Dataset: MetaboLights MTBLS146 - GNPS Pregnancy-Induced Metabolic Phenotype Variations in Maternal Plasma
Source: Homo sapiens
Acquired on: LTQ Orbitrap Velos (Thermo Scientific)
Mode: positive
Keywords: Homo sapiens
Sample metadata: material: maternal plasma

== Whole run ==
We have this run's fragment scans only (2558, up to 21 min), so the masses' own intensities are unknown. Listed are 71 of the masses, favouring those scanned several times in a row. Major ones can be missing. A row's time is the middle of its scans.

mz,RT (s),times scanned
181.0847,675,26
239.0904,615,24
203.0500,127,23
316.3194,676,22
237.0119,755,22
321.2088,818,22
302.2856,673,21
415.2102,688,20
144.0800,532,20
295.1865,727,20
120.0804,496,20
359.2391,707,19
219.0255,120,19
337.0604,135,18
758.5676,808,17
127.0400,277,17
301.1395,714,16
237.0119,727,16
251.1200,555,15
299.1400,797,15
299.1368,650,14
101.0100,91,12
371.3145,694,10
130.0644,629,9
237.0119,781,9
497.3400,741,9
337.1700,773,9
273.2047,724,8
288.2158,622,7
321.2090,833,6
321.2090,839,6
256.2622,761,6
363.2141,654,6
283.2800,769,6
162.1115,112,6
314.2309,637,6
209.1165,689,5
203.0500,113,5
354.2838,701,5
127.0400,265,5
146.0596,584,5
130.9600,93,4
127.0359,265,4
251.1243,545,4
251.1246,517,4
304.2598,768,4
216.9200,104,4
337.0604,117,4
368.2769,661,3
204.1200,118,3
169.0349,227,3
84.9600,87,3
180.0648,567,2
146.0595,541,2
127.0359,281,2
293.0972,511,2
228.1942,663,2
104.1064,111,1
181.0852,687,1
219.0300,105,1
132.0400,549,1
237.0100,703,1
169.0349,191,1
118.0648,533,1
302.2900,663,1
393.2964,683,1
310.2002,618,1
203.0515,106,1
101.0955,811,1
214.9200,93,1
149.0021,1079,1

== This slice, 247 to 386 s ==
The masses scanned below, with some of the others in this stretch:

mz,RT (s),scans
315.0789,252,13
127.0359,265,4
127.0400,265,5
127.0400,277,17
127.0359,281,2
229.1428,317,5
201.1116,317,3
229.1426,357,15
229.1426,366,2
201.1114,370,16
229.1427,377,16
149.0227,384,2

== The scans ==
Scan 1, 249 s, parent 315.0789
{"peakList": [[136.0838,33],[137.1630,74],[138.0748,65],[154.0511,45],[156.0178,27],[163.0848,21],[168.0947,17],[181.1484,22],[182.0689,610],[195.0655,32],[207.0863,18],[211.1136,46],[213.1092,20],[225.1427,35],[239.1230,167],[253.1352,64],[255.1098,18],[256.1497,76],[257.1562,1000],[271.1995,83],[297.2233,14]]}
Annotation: Best ion formula, uncertain: C10H16N2NaO8+. This scan alone may not settle the call. Some main peaks are unassigned, so the spectrum may be mixed.

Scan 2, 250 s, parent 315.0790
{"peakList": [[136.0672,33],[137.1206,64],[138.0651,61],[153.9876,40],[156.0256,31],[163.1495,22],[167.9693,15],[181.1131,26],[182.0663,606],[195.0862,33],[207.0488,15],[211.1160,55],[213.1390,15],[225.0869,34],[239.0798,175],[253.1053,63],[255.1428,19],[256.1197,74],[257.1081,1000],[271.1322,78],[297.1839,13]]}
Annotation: Composition C10H16N2NaO8+; not identified further. This scan alone may not settle the call. Some main peaks are unassigned, so the spectrum may be mixed.

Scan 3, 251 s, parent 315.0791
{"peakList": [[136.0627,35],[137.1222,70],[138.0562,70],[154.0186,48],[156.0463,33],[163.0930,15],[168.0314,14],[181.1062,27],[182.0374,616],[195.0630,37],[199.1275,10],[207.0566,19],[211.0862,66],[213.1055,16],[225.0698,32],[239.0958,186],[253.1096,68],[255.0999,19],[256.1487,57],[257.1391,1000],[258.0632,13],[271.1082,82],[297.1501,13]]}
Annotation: Best ion formula, uncertain: C10H16N2NaO8+. This scan alone may not settle the call. Some main peaks are unassigned, so the spectrum may be mixed.

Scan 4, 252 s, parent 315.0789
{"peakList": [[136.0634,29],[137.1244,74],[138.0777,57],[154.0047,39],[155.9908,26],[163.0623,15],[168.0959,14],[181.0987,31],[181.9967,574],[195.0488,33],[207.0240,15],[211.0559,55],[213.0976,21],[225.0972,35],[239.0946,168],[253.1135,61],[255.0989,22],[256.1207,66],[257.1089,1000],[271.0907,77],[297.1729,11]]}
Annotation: Composition C10H16N2NaO8+; not identified further. This scan alone may not settle the call. Some main peaks are unassigned, so the spectrum may be mixed.

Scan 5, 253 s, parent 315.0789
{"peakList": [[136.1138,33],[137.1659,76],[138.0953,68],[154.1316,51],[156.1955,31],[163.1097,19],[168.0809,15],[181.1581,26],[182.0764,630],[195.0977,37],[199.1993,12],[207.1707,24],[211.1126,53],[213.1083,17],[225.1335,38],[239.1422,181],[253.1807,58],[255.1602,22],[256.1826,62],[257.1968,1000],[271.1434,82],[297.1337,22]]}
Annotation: Composition C10H16N2NaO8+; not identified further. This scan alone may not settle the call. Some main peaks are unassigned, so the spectrum may be mixed.

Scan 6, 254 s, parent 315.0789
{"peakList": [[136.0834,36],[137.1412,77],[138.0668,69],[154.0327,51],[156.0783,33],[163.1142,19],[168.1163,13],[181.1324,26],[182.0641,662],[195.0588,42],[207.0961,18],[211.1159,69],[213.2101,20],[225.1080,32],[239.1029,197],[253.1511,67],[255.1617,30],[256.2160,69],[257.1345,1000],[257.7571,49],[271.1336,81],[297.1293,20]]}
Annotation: Composition C10H16N2NaO8+; not identified further. This scan alone may not settle the call. Some main peaks are unassigned, so the spectrum may be mixed.

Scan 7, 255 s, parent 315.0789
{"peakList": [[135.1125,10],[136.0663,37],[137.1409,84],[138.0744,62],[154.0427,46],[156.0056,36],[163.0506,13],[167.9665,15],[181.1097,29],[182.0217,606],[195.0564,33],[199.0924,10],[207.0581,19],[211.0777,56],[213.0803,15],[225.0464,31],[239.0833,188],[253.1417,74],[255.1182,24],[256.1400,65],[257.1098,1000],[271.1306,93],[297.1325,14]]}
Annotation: Composition C10H16N2NaO8+; not identified further. This scan alone may not settle the call. Some main peaks are unassigned, so the spectrum may be mixed.

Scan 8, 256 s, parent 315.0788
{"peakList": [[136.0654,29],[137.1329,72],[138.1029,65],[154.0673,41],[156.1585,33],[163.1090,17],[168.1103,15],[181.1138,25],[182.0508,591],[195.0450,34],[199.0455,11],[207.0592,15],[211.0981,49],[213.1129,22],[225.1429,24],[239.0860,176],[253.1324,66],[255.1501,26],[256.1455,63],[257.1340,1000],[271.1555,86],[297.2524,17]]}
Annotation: Best ion formula, uncertain: C10H16N2NaO8+. This scan alone may not settle the call. Some main peaks are unassigned, so the spectrum may be mixed.

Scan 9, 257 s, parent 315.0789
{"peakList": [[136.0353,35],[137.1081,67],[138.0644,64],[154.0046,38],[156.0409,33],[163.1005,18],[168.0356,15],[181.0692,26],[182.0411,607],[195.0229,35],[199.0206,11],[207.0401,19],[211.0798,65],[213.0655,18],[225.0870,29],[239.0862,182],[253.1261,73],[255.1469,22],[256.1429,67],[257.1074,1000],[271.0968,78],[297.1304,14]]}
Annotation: Best ion formula, uncertain: C10H16N2NaO8+. This scan alone may not settle the call. Some main peaks are unassigned, so the spectrum may be mixed.

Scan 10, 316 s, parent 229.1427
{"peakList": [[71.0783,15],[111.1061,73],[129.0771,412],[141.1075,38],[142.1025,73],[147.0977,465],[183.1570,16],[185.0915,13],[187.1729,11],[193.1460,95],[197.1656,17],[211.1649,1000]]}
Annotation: Composition C12H21O4+; not identified further. This scan alone may not settle the call. Some main peaks are unassigned, so the spectrum may be mixed.

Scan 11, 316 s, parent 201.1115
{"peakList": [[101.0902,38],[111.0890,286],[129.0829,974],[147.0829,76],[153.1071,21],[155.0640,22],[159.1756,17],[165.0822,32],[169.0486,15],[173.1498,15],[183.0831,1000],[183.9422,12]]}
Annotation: Best ion formula, uncertain: C10H17O4+. This scan alone may not settle the call. Some main peaks are unassigned, so the spectrum may be mixed.

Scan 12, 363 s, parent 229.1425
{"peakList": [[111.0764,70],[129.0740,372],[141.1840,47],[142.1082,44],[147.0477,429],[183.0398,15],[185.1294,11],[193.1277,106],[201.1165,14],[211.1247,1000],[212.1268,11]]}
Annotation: Best ion formula, uncertain: C12H21O4+. This scan alone may not settle the call. Some main peaks are unassigned, so the spectrum may be mixed.

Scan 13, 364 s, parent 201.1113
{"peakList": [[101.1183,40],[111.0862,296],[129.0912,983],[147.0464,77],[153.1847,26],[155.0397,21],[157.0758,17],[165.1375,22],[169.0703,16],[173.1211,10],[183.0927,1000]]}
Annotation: Best ion formula, uncertain: C10H17O4+. This scan alone may not settle the call. Some main peaks are unassigned, so the spectrum may be mixed.

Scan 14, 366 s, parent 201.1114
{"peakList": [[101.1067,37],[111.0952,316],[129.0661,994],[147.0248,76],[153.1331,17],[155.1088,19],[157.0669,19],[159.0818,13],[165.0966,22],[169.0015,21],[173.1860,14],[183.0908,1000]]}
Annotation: Best ion formula, uncertain: C10H17O4+. This scan alone may not settle the call. Some main peaks are unassigned, so the spectrum may be mixed.

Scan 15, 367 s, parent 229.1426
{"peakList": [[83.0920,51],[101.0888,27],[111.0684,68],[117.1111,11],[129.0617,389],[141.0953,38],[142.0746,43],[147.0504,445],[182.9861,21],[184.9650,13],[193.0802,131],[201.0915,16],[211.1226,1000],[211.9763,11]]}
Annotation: Best ion formula, uncertain: C12H21O4+. This scan alone may not settle the call. Some main peaks are unassigned, so the spectrum may be mixed.

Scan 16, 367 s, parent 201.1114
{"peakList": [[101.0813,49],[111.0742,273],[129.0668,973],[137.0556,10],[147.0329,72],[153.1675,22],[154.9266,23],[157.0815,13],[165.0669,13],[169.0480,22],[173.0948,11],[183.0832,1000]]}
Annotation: Best ion formula, uncertain: C10H17O4+. This scan alone may not settle the call. Some main peaks are unassigned, so the spectrum may be mixed.

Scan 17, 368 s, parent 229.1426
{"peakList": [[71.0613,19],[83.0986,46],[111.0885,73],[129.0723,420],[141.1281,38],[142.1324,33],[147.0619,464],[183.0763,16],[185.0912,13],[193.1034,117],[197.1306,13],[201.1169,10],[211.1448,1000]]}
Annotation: Composition C12H21O4+; not identified further. This scan alone may not settle the call. Some main peaks are unassigned, so the spectrum may be mixed.

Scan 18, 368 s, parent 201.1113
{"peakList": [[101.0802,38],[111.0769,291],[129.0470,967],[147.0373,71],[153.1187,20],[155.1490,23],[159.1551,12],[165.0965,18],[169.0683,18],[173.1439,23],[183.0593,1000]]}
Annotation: Best ion formula, uncertain: C10H17O4+. This scan alone may not settle the call. Some main peaks are unassigned, so the spectrum may be mixed.

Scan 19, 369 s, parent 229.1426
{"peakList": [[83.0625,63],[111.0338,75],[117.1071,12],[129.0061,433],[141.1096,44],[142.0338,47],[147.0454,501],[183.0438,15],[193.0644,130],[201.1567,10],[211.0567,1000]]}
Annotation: Best ion formula, uncertain: C12H21O4+. This scan alone may not settle the call. Some main peaks are unassigned, so the spectrum may be mixed.

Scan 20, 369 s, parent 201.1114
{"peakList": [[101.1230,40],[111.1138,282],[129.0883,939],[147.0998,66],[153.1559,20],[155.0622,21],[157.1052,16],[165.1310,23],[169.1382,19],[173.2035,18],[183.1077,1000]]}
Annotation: Best ion formula, uncertain: C10H17O4+. This scan alone may not settle the call. Some main peaks are unassigned, so the spectrum may be mixed.

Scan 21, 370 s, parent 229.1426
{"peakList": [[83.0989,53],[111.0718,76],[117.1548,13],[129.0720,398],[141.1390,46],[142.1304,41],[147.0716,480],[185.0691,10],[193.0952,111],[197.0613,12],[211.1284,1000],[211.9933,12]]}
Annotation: Best ion formula, uncertain: C12H21O4+. This scan alone may not settle the call.

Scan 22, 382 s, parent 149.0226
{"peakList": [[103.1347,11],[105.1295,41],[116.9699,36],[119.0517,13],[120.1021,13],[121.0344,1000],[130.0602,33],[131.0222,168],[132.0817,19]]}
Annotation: Best ion formula, uncertain: C8H5O3+. This scan alone may not settle the call. Some main peaks are unassigned, so the spectrum may be mixed.

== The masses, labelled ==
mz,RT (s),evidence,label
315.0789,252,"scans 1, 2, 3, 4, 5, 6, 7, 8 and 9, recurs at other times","tentatively C10H16N2NaO8+ (the spectrum may be mixed) (perhaps background, or a peak's tail)"
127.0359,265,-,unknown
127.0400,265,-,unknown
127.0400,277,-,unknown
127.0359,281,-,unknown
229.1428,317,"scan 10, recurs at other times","probably C12H21O4+ (the spectrum may be mixed) (perhaps background, or a peak's tail)"
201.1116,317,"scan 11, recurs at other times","tentatively C10H17O4+ (the spectrum may be mixed) (perhaps background, or a peak's tail)"
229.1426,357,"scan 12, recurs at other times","tentatively C12H21O4+ (the spectrum may be mixed) (perhaps background, or a peak's tail)"
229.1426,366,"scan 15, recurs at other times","tentatively C12H21O4+ (the spectrum may be mixed) (perhaps background, or a peak's tail)"
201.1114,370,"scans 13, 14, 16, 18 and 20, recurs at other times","tentatively C10H17O4+ (the spectrum may be mixed) (perhaps background, or a peak's tail)"
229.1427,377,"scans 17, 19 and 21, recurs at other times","probably C12H21O4+ (the spectrum may be mixed) (perhaps background, or a peak's tail)"
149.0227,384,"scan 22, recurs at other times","tentatively C8H5O3+ (the spectrum may be mixed) (perhaps background, or a peak's tail)"